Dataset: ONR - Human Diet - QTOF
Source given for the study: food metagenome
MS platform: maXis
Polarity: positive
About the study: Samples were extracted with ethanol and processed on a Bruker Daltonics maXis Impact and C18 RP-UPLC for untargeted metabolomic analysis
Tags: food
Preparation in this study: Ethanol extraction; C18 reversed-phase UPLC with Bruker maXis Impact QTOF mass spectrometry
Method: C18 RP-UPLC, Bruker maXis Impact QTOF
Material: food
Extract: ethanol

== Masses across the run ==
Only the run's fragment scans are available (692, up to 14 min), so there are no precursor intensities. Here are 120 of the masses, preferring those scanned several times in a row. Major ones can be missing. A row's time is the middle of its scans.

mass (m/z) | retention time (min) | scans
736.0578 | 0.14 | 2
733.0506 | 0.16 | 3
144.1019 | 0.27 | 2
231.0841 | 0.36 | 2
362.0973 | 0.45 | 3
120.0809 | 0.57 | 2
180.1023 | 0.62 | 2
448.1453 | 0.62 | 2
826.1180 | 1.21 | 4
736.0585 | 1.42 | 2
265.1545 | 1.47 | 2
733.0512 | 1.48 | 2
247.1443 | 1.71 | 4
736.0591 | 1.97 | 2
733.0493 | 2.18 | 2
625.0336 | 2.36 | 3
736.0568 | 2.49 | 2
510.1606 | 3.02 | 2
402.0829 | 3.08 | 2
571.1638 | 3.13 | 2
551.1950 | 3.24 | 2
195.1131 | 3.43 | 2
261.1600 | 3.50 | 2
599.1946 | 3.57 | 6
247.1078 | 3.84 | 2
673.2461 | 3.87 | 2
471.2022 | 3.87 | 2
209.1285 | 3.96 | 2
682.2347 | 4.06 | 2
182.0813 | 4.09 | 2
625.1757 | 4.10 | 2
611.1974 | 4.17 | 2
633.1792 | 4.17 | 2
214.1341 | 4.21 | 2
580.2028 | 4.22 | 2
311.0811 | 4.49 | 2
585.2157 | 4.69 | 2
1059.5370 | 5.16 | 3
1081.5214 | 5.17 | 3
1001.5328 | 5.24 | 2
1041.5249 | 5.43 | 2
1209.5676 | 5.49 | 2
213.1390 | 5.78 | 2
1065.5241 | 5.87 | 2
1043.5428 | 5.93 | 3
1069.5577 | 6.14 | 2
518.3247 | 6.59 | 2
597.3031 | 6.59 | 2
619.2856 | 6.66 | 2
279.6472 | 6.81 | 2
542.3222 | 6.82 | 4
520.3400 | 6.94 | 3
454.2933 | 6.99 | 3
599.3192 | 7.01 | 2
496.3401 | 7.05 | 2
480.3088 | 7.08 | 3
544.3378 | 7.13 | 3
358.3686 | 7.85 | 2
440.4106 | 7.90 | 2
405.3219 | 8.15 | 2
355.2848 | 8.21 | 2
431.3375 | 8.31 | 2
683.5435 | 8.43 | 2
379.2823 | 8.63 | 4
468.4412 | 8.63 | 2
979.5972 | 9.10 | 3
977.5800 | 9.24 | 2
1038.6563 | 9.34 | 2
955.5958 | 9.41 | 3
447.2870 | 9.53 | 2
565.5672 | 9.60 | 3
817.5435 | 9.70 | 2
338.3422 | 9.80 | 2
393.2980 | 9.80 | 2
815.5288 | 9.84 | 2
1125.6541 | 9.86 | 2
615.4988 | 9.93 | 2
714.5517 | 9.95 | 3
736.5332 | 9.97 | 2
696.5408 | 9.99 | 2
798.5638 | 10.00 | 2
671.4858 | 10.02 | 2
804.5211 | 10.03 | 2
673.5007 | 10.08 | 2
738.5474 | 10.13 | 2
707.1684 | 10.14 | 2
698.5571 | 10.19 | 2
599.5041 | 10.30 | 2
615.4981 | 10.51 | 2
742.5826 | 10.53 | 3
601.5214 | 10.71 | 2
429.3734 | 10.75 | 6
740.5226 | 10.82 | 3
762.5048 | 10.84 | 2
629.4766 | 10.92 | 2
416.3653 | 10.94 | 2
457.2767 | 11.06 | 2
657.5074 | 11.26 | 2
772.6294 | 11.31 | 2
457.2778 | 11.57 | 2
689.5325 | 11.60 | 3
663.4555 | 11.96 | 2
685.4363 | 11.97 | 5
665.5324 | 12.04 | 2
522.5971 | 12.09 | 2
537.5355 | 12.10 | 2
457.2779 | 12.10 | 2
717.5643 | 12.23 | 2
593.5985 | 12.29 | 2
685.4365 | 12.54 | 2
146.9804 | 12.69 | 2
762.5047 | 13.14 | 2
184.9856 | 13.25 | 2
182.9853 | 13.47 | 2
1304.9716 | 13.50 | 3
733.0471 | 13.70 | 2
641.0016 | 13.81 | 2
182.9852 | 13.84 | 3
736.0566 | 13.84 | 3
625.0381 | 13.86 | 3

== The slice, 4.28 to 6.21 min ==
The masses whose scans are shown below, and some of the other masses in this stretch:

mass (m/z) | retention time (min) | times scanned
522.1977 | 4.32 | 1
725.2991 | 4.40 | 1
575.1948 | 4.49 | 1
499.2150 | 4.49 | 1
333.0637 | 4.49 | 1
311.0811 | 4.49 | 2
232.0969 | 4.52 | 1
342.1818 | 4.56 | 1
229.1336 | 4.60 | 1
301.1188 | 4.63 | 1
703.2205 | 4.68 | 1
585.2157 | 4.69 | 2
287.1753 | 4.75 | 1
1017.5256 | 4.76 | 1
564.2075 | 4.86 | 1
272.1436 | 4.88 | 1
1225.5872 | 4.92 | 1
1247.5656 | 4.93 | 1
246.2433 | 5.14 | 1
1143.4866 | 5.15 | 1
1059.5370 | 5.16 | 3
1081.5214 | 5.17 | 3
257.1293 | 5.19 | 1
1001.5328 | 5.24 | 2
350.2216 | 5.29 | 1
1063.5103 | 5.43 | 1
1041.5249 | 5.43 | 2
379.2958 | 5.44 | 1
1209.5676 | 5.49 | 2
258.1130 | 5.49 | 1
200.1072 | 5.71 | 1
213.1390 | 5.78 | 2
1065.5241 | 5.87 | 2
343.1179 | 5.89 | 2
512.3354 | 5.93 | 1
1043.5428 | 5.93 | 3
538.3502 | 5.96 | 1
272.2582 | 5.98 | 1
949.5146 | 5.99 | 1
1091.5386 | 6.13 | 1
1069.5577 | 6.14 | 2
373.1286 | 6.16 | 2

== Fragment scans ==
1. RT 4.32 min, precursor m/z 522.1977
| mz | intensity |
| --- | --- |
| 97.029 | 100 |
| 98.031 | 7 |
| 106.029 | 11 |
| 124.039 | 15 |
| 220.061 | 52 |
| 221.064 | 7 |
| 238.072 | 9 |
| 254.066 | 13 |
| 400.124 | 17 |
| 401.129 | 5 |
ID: Ion C25H32NO11+, likely [M+H]+ of C25H31NO11; structure open. Likely class: Organooxygen compounds.
Ranked candidates for C25H31NO11 [M+H]+: O=C(OCC1(O)COC(OC2C(OCCc3ccccc3)OC(CO)C(O)C2O)C1O)c1cccnc1 (in silico) (0.17) | other (0.83)
Assigned peaks: 400.124 C17H22NO10+ | 254.066 C11H12NO6+ | 220.061 C11H10NO4+ | 124.039 C6H6NO2+ | 106.029 C6H4NO+ | 97.029 C5H5O2+

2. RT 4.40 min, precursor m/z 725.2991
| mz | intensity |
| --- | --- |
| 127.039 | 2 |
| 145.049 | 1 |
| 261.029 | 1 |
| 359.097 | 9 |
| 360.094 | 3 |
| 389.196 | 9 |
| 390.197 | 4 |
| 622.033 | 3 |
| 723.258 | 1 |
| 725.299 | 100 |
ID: Best ion formula, uncertain: C33H50NaO16+.
Assigned peaks: 725.299 precursor | 389.196 C22H29O6+ | 359.097 C15H19O10+ | 145.049 C6H9O4+ | 127.039 C6H7O3+

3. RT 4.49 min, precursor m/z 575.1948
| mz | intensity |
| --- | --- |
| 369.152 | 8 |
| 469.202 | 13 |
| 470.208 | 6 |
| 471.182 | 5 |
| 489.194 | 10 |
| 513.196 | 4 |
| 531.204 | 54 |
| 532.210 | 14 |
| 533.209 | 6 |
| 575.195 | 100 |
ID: Ion C23H36NaO15+, likely [M+Na]+ of C23H36O15; structure open.

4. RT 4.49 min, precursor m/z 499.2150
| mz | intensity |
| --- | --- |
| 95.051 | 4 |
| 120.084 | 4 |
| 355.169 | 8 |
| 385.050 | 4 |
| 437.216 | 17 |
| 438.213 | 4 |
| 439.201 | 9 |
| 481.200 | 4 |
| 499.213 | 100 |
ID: Best ion formula, uncertain: C22H36NaO11+. This ion alone may not settle the call.

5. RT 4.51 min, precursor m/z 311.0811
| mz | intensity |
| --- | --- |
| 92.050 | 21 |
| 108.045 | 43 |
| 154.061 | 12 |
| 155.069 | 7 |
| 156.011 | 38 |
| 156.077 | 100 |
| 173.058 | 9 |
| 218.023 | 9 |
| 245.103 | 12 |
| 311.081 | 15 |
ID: Likely Sulfadimethoxine, COc1cc(NS(=O)(=O)c2ccc(N)cc2)nc(OC)n1 (C12H14N4O4S, [M+H]+). Likely class: Benzene and substituted derivatives.
Ranked candidates for C12H14N4O4S [M+H]+: Sulfadimethoxine, COc1cc(NS(=O)(=O)c2ccc(N)cc2)nc(OC)n1 (0.79) | sulphamoprine, COc1cc(OC)nc(NS(=O)(=O)c2ccc(N)cc2)n1 (0.09) | Sulfadoxine, COc1ncnc(NS(=O)(=O)c2ccc(N)cc2)c1OC (0.05) | other (0.07)
Assigned peaks: 311.081 precursor | 245.103 C12H13N4O2+ (loss of H2O2S) | 218.023 C6H8N3O4S+ (*S(=O)(=O)Nc1cc(OC)nc(OC)n1) | 156.077 C6H10N3O2+ (*Nc1cc(OC)nc(OC)n1) | 156.011 C6H6NO2S+ (*S(=O)(=O)c1ccc(N)cc1) | 154.061 C6H8N3O2+ (*Nc1cc(OC)nc(OC)n1) | 108.045 C6H6NO+ | 92.050 C6H6N+ (*c1ccc(N)cc1)

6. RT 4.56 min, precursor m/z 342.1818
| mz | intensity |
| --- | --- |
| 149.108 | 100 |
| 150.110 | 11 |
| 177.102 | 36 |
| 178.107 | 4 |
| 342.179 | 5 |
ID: Best ion formula, uncertain: C19H24N3O3+.
Assigned peaks: 342.179 precursor | 177.102 C10H13N2O+ | 149.108 C9H13N2+

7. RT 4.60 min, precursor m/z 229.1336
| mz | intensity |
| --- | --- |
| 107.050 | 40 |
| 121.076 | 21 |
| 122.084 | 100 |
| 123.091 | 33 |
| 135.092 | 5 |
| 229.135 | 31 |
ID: Ion C14H17N2O+, likely [M+H]+ of C14H16N2O; structure open.
Assigned peaks: 229.135 precursor | 135.092 C8H11N2+ (loss of C6H6O) | 123.091 C7H11N2+ | 122.084 C7H10N2+• | 121.076 C7H9N2+ | 107.050 C7H7O+

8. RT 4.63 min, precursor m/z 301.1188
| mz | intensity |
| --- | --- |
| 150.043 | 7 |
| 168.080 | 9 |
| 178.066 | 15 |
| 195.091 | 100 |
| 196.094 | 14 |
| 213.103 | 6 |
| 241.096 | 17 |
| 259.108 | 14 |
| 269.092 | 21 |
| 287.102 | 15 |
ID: Ion C16H17N2O4+, likely [M+H]+ of C16H16N2O4; structure open. Likely class: Carboxylic acids and derivatives.
Ranked candidates for C16H16N2O4 [M+H]+: COC(=O)c1ccc(NC(Cc2ccccc2)C(=O)O)cn1 (in silico) (0.22) | other (0.78)
Assigned peaks: 287.102 C15H15N2O4+ (loss of CH2) | 269.092 C15H13N2O3+ (loss of CH4O) | 259.108 C14H15N2O3+ (loss of C2H2O) | 213.103 C13H13N2O+ (loss of C3H4O3) | 195.091 C13H11N2+ | 178.066 C13H8N+

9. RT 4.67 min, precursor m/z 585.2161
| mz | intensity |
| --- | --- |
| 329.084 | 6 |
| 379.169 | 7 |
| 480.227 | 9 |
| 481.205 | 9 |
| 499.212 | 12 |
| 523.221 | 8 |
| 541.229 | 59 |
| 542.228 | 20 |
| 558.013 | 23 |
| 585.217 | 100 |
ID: Best ion formula, uncertain: C25H38NaO14+. A better scan would help confirm this.

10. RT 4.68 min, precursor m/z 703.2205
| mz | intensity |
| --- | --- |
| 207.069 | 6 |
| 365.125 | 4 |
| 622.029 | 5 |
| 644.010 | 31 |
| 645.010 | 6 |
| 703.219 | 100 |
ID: Best ion formula, uncertain: C32H40NaO16+.

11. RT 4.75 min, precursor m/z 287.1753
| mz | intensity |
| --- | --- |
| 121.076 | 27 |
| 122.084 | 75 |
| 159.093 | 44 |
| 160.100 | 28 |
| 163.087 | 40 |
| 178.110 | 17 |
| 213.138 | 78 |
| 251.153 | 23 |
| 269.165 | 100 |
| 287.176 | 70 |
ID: Mass differences fit H2O to 269.165. Small ions: 121.076 C7H9N2+.

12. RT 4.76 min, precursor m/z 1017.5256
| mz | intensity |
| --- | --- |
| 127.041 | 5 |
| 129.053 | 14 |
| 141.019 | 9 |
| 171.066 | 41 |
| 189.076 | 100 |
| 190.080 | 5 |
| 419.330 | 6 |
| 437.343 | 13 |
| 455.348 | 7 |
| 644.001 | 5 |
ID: Ion C50H81O21+, likely [M+H]+ of C50H80O21; structure open.
Assigned peaks: 437.343 C30H45O2+ | 419.330 C30H43O+ | 189.076 C8H13O5+ | 171.066 C8H11O4+ | 141.019 C6H5O4+

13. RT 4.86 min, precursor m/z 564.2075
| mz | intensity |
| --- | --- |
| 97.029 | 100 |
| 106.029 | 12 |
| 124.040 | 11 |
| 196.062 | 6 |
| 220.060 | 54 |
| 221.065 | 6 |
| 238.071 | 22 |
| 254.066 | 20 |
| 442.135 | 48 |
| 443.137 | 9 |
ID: Best ion formula, uncertain: C27H34NO12+.
Assigned peaks: 442.135 C19H24NO11+ | 254.066 C11H12NO6+ | 238.071 C11H12NO5+ | 220.060 C11H10NO4+ | 196.062 C9H10NO4+ | 124.040 C6H6NO2+ | 106.029 C6H4NO+ | 97.029 C5H5O2+

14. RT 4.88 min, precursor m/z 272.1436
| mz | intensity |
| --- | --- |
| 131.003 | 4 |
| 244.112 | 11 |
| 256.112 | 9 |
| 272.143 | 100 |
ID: The ion is C20H18N+.
Assigned peaks: 272.143 precursor | 256.112 C19H14N+ (loss of CH4) | 244.112 C18H14N+ (loss of C2H4)

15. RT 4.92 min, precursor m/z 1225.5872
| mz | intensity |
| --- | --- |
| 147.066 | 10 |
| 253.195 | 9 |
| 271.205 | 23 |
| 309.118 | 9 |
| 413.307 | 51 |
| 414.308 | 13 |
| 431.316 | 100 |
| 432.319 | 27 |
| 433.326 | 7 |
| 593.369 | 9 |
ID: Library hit: CC1OC(OC2C(CO)OC(OC3CCC4(C)C(=CCC5C4CCC4(C)C5CC5OC6(CCC(C)(COC7OC(CO)C(O)C(O)C7O)O6)C(C)C54)C3)C(OC3OC(CO)C(O)C(OC4OC(CO)C(O)C(O)C4O)C3O)C2O)C(O)C(O)C1O; C57H92O28; [M+H]+. Isomers are not excluded.
Assigned peaks: 431.316 C27H43O4+ | 413.307 C27H41O3+ | 309.118 C12H21O9+ | 253.195 C19H25+ | 147.066 C6H11O4+

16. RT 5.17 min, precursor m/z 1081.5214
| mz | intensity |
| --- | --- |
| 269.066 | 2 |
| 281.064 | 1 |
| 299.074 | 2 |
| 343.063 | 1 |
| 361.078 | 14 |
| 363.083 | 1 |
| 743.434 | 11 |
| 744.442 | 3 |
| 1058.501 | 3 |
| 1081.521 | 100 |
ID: Ion C52H82NaO22+, likely [M+Na]+ of C52H82O22; structure open.
Assigned peaks: 1081.521 precursor | 744.442 C40H65NaO11+• | 743.434 C40H64NaO11+ | 361.078 C14H17O11+ | 343.063 C12H16NaO10+ | 299.074 C11H16NaO8+ | 281.064 C11H14NaO7+ | 269.066 C12H13O7+

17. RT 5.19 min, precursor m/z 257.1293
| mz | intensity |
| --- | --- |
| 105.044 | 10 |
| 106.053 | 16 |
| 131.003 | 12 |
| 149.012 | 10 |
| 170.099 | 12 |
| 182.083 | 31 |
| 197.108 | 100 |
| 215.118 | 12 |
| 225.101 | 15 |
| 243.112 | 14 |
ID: The ion is C15H17N2O2+.
Assigned peaks: 243.112 C14H15N2O2+ (loss of CH2) | 215.118 C13H15N2O+ (loss of C2H2O) | 197.108 C13H13N2+ (loss of C2H4O2) | 182.083 C12H10N2+• | 106.053 C6H6N2+• | 105.044 C6H5N2+

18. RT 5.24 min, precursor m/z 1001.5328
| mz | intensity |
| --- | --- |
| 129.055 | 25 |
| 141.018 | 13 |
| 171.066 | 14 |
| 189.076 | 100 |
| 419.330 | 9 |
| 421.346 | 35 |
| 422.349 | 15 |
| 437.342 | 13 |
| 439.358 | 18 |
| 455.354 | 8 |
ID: Ion C50H81O20+, likely [M+H]+ of C50H80O20; structure open.
Assigned peaks: 455.354 C30H47O3+ | 439.358 C30H47O2+ | 437.342 C30H45O2+ | 421.346 C30H45O+ | 189.076 C8H13O5+ | 171.066 C8H11O4+ | 141.018 C6H5O4+ | 129.055 C6H9O3+

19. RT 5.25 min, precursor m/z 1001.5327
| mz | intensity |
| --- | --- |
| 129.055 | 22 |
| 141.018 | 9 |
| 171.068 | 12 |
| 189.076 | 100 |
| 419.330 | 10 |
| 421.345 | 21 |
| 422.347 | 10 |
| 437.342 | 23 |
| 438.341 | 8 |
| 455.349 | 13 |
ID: Ion C50H81O20+, likely [M+H]+ of C50H80O20; structure open.
Assigned peaks: 437.342 C30H45O2+ | 189.076 C8H13O5+ | 141.018 C6H5O4+ | 129.055 C6H9O3+

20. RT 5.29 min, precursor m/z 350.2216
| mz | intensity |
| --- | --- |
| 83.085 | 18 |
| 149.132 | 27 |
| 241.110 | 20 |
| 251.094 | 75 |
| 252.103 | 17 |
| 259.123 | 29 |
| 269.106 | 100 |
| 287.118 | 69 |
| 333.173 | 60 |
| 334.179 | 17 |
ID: Small ions: 149.132 C11H17+.

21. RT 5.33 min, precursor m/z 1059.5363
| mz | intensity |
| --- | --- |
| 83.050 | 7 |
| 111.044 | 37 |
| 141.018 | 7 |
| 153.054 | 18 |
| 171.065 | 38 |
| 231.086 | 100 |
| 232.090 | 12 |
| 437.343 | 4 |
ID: Appears at about the same time as scan 16, and together they fit one molecule, C52H82O22, as [M+Na]+ there and [M+H]+ here. That would make the ion C52H83O22+.
Assigned peaks: 437.343 C30H45O2+ | 231.086 C10H15O6+ | 171.065 C8H11O4+ | 153.054 C8H9O3+ | 141.018 C6H5O4+ | 111.044 C6H7O2+ | 83.050 C5H7O+

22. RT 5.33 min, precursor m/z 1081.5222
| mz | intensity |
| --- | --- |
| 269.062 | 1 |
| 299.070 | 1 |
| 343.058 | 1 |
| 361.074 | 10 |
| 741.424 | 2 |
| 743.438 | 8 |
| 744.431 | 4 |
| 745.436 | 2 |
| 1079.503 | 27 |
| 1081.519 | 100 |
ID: Ion C52H82NaO22+, likely [M+Na]+ of C52H82O22; structure open.

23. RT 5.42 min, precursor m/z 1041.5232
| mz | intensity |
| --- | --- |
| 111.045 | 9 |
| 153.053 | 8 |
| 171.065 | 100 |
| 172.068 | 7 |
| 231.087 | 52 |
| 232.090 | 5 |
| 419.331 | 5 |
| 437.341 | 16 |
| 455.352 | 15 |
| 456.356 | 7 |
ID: Best ion formula, uncertain: C52H81O21+.
Assigned peaks: 455.352 C30H47O3+ | 437.341 C30H45O2+ | 419.331 C30H43O+ | 231.087 C10H15O6+ | 171.065 C8H11O4+ | 111.045 C6H7O2+

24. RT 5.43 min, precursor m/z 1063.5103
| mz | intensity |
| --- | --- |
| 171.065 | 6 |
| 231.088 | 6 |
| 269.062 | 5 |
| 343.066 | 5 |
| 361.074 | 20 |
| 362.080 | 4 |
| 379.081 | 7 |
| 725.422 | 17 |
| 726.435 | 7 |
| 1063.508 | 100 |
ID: Ion C52H80NaO21+, likely [M+Na]+ of C52H80O21; structure open.
Assigned peaks: 1063.508 precursor | 726.435 C42H62O10+• | 361.074 C12H18NaO11+ | 343.066 C14H15O10+ | 231.088 C10H15O6+ | 171.065 C8H11O4+

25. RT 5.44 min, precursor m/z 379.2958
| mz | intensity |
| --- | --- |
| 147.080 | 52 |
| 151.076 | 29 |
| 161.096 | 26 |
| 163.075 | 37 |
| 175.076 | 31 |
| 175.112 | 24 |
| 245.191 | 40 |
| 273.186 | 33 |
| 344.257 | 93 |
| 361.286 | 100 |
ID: Ion C22H39N2O3+, likely [M+H]+ of C22H38N2O3; structure open.
Assigned peaks: 361.286 C22H37N2O2+ (loss of H2O) | 245.191 C17H25O+ | 175.112 C12H15O+ | 175.076 C11H11O2+ | 163.075 C10H11O2+ | 161.096 C11H13O+ | 151.076 C9H11O2+ | 147.080 C10H11O+

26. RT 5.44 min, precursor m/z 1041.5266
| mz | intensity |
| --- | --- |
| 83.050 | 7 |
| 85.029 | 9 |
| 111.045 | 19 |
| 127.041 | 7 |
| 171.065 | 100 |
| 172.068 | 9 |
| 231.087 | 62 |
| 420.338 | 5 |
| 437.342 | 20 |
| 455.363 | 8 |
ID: Elutes with scan 24, and together they fit one molecule, C52H80O21, as [M+Na]+ there and [M+H]+ here. The ion is then C52H81O21+.
Assigned peaks: 437.342 C30H45O2+ | 231.087 C10H15O6+ | 171.065 C8H11O4+ | 111.045 C6H7O2+ | 85.029 C4H5O2+ | 83.050 C5H7O+

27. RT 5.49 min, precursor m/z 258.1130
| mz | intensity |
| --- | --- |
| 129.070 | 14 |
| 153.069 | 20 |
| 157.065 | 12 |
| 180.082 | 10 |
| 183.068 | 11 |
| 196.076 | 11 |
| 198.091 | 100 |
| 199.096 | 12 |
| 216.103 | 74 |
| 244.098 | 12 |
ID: Ion C15H16NO3+, likely [M+H]+ of C15H15NO3; structure open.
Assigned peaks: 244.098 C14H14NO3+ (loss of CH2) | 216.103 C13H14NO2+ (loss of C2H2O) | 198.091 C13H12NO+ (loss of C2H4O2) | 196.076 C13H10NO+ (loss of C2H6O2) | 183.068 C12H9NO+• | 157.065 C11H9O+ | 153.069 C12H9+ | 129.070 C10H9+

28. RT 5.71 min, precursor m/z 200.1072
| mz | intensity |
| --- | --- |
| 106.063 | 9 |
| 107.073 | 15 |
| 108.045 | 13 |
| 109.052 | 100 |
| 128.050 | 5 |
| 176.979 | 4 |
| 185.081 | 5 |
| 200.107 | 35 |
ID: [M+H]+ of C13H13NO; a weak lead is 3-(4-methylanilino)phenol, Cc1ccc(Nc2cccc(O)c2)cc1 or something close to it.
Assigned peaks: 200.107 precursor | 128.050 C9H6N+ (loss of C4H8O) | 109.052 C6H7NO+• | 108.045 C6H6NO+ (loss of C7H8) | 107.073 C7H9N+•

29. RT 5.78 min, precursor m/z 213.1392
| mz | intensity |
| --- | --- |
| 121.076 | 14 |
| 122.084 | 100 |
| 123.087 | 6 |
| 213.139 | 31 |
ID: Ion C14H17N2+, likely [M+H]+ of C14H16N2; structure open.
Ranked candidates for C14H16N2 [M+H]+: 3,5-dimethyl-2-(2-phenylethyl)pyrazine, Cc1cnc(CCc2ccccc2)c(C)n1 (0.09) | 2,5-dimethyl-3-(2-phenylethyl)pyrazine, Cc1cnc(C)c(CCc2ccccc2)n1 (in silico) (0.03) | other (0.88)
Assigned peaks: 213.139 precursor | 122.084 C7H10N2+• | 121.076 C7H9N2+ (loss of C7H8)

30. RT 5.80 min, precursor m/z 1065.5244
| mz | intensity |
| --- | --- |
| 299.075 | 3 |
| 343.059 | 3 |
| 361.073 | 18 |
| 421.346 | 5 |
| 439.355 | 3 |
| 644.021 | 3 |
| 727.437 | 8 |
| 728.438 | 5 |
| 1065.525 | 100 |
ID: Ion C52H82NaO21+, likely [M+Na]+ of C52H82O21; structure open.

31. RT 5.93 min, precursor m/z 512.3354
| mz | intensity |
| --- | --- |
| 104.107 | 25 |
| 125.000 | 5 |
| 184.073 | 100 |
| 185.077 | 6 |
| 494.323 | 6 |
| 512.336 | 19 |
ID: Tentatively the lipid LPC 16:0;O (C24H50NO8P, [M+H]+).
Assigned peaks: 512.336 precursor | 184.073 C5H15NO4P+ | 125.000 C2H6O4P+ | 104.107 C5H14NO+

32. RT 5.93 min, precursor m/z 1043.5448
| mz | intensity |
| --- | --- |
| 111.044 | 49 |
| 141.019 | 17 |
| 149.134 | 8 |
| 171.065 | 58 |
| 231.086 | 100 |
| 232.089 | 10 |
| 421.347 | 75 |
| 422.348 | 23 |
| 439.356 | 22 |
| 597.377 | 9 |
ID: Comes out with scan 30, and together they fit one molecule, C52H82O21, as [M+Na]+ there and [M+H]+ here. That would make the ion C52H83O21+.
Assigned peaks: 421.347 C30H45O+ | 171.065 C8H11O4+ | 141.019 C6H5O4+ | 111.044 C6H7O2+

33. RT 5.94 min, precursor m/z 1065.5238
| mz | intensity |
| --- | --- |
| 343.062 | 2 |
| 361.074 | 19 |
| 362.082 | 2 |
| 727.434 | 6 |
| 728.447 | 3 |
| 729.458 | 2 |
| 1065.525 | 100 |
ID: Ion C52H82NaO21+, likely [M+Na]+ of C52H82O21; structure open.
Assigned peaks: 1065.525 precursor | 728.447 C40H65NaO10+• | 361.074 C12H18NaO11+

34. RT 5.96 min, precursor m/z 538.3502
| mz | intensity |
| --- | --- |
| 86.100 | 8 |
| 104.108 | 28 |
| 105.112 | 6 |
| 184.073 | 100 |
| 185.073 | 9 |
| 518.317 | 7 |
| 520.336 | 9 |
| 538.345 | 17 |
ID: Likely the lipid LPC 18:1;O (C26H52NO8P, [M+H]+).
Assigned peaks: 538.345 precursor | 184.073 C5H15NO4P+ | 104.108 C5H14NO+

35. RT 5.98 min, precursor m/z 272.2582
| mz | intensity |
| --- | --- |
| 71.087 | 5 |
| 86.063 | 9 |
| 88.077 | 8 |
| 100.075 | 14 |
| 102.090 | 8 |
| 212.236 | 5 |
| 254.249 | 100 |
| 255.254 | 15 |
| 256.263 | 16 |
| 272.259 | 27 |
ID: The ion is C16H34NO2+. A better scan would help confirm this.
Assigned peaks: 272.259 precursor | 254.249 C16H32NO+ (loss of H2O) | 100.075 C5H10NO+ | 88.077 C4H10NO+

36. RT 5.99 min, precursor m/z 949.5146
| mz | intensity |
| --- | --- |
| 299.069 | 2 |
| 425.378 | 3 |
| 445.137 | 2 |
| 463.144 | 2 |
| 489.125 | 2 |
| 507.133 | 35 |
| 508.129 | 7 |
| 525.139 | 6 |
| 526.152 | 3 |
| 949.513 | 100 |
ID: [M+Na]+ of C48H78O17; a weak lead is CC1OC(OC2C(OC3C(OC4CCC5(C)C(CCC6(C)C5CC=C5C7CC(C)(C)CC(O)C7(C)CCC56C)C4(C)C)OC(C(=O)O)C(O)C3O)OC(CO)C(O)C2O)C(O)C(O)C1O or something close to it.
Assigned peaks: 949.513 precursor | 507.133 C18H28NaO15+ | 425.378 C30H49O+

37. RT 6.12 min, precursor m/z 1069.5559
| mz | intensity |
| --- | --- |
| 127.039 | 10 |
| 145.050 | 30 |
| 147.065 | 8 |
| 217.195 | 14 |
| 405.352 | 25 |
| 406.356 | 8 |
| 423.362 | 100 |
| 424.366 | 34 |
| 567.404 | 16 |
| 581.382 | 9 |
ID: [M+H]+ of C54H84O21; probably Soyasaponin bg, CC1=C(O)C(=O)CC(OC2CC(C)(C)CC3C4=CCC5C6(C)CCC(OC7OC(C(=O)O)C(O)C(O)C7OC7OC(CO)C(O)C(O)C7OC7OC(C)C(O)C(O)C7O)C(C)(CO)C6CCC5(C)C4(C)CCC23C)O1 or a near isomer.
Assigned peaks: 423.362 C30H47O+ | 405.352 C30H45+ | 217.195 C16H25+ | 147.065 C6H11O4+ | 145.050 C6H9O4+ | 127.039 C6H7O3+

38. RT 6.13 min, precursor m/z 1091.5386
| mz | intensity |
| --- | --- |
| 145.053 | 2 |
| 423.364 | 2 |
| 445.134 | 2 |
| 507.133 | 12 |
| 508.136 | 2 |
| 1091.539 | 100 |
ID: Appears at about the same time as scan 37, and together they fit one molecule, C54H84O21, as [M+H]+ there and [M+Na]+ here. [M+Na]+ of C54H84O21; probably Soyasaponin bg, CC1=C(O)C(=O)CC(OC2CC(C)(C)CC3C4=CCC5C6(C)CCC(OC7OC(C(=O)O)C(O)C(O)C7OC7OC(CO)C(O)C(O)C7OC7OC(C)C(O)C(O)C7O)C(C)(CO)C6CCC5(C)C4(C)CCC23C)O1 or a near isomer.
Assigned peaks: 1091.539 precursor | 507.133 C18H28NaO15+ | 445.134 C19H25O12+ | 423.364 C30H47O+

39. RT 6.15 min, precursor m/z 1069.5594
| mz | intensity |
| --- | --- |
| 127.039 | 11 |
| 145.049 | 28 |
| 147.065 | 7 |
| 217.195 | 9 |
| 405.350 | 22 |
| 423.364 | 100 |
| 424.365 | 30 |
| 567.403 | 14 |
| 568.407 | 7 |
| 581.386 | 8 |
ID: [M+H]+ of C54H84O21; probably Soyasaponin bg, CC1=C(O)C(=O)CC(OC2CC(C)(C)CC3C4=CCC5C6(C)CCC(OC7OC(C(=O)O)C(O)C(O)C7OC7OC(CO)C(O)C(O)C7OC7OC(C)C(O)C(O)C7O)C(C)(CO)C6CCC5(C)C4(C)CCC23C)O1 or a near isomer.
Assigned peaks: 423.364 C30H47O+ | 217.195 C16H25+ | 147.065 C6H11O4+ | 145.049 C6H9O4+ | 127.039 C6H7O3+

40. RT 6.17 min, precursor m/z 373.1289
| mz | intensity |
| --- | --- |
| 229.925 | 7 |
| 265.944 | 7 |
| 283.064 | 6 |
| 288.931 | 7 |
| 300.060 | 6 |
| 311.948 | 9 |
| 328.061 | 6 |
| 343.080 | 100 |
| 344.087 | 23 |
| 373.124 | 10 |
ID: Ion C20H21O7+, likely [M+H]+ of C20H20O7; structure open.

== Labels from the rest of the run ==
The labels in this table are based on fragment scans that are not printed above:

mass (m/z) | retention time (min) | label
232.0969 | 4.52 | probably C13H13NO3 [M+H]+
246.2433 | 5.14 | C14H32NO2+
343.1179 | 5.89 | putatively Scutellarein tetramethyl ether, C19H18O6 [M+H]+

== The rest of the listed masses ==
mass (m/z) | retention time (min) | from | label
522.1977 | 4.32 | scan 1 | probably C25H31NO11 [M+H]+
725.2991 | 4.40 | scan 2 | tentatively C33H50NaO16+
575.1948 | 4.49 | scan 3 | probably C23H36O15 [M+Na]+
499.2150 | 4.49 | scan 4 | tentatively C22H36NaO11+
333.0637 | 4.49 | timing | probably [M+Na]+ of the molecule that gives 311.0811 (likely Sulfadimethoxine), often an added standard
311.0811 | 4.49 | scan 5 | likely Sulfadimethoxine, C12H14N4O4S [M+H]+, often an added standard
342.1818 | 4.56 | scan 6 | tentatively C19H24N3O3+
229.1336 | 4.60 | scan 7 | probably C14H16N2O [M+H]+
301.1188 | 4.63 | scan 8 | probably C16H16N2O4 [M+H]+
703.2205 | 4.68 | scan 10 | tentatively C32H40NaO16+
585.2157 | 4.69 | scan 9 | tentatively C25H38NaO14+
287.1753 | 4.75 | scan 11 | not assigned
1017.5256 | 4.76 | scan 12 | probably C50H80O21 [M+H]+
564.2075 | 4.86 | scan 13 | tentatively C27H34NO12+
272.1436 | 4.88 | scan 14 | C20H18N+
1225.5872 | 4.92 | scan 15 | putatively CC1OC(OC2C(CO)OC(OC3CCC4(C)C(=CCC5C4CCC4(C)C5CC5OC6(CCC(C)(COC7OC(CO)C(O)C(O)C7O)O6)C(C)C54)C3)C(OC3OC(CO)C(O)C(OC4OC(CO)C(O)C(O)C4O)C3O)C2O)C(O)C(O)C1O or an isomer, C57H92O28 [M+H]+
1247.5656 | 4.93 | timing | probably [M+Na]+ of the molecule that gives 1225.5872 (C57H92O28)
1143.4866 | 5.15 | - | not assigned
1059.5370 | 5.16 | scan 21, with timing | probably [M+H]+ of the molecule that gives 1081.5214 (C52H82O22)
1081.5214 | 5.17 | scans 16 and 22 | probably C52H82O22 [M+Na]+
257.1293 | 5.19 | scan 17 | C15H17N2O2+
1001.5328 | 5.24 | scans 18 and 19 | probably C50H80O20 [M+H]+
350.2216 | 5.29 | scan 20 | not assigned
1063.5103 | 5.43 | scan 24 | probably C52H80O21 [M+Na]+
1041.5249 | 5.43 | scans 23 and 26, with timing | probably [M+H]+ of the molecule that gives 1063.5103 (C52H80O21)
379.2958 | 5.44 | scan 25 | probably C22H38N2O3 [M+H]+
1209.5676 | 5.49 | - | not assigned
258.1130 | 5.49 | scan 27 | probably C15H15NO3 [M+H]+
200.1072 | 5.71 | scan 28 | tentatively 3-(4-methylanilino)phenol or an isomer, C13H13NO [M+H]+
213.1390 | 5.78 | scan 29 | probably C14H16N2 [M+H]+
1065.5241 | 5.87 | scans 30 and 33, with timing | probably [M+Na]+ of the molecule that gives 1043.5428 (C52H82O21)
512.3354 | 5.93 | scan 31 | tentatively LPC 16:0;O, C24H50NO8P [M+H]+
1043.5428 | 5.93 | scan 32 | probably C52H82O21 [M+H]+
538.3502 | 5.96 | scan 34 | likely LPC 18:1;O, C26H52NO8P [M+H]+
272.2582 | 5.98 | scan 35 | probably C16H34NO2+
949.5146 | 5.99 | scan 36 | tentatively CC1OC(OC2C(OC3C(OC4CCC5(C)C(CCC6(C)C5CC=C5C7CC(C)(C)CC(O)C7(C)CCC56C)C4(C)C)OC(C(=O)O)C(O)C3O)OC(CO)C(O)C2O)C(O)C(O)C1O or an isomer, C48H78O17 [M+Na]+
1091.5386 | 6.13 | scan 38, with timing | probably [M+Na]+ of the molecule that gives 1069.5577 (likely Soyasaponin bg or an isomer)
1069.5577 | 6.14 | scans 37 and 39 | likely Soyasaponin bg or an isomer, C54H84O21 [M+H]+
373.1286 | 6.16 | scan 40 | probably C20H20O7 [M+H]+

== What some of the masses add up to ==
- At 4.49 min, 2 masses probably come from one molecule, likely Sulfadimethoxine (C12H14N4O4S), often an added standard: 311.0811 [M+H]+ and 333.0637 [M+Na]+.
- At 4.92 min, 2 masses probably come from one molecule, putatively CC1OC(OC2C(CO)OC(OC3CCC4(C)C(=CCC5C4CCC4(C)C5CC5OC6(CCC(C)(COC7OC(CO)C(O)C(O)C7O)O6)C(C)C54)C3)C(OC3OC(CO)C(O)C(OC4OC(CO)C(O)C(O)C4O)C3O)C2O)C(O)C(O)C1O or an isomer (C57H92O28): 1225.5872 [M+H]+ and 1247.5656 [M+Na]+.
- At 5.17 min, 2 masses probably come from one molecule, C52H82O22: 1081.5214 [M+Na]+ and 1059.5370 [M+H]+.
- At 5.43 min, 2 masses probably come from one molecule, C52H80O21: 1063.5103 [M+Na]+ and 1041.5249 [M+H]+.
- At 5.93 min, 2 masses probably come from one molecule, C52H82O21: 1043.5428 [M+H]+ and 1065.5241 [M+Na]+.
- At 6.14 min, 2 masses probably come from one molecule, likely Soyasaponin bg or an isomer (C54H84O21): 1069.5577 [M+H]+ and 1091.5386 [M+Na]+.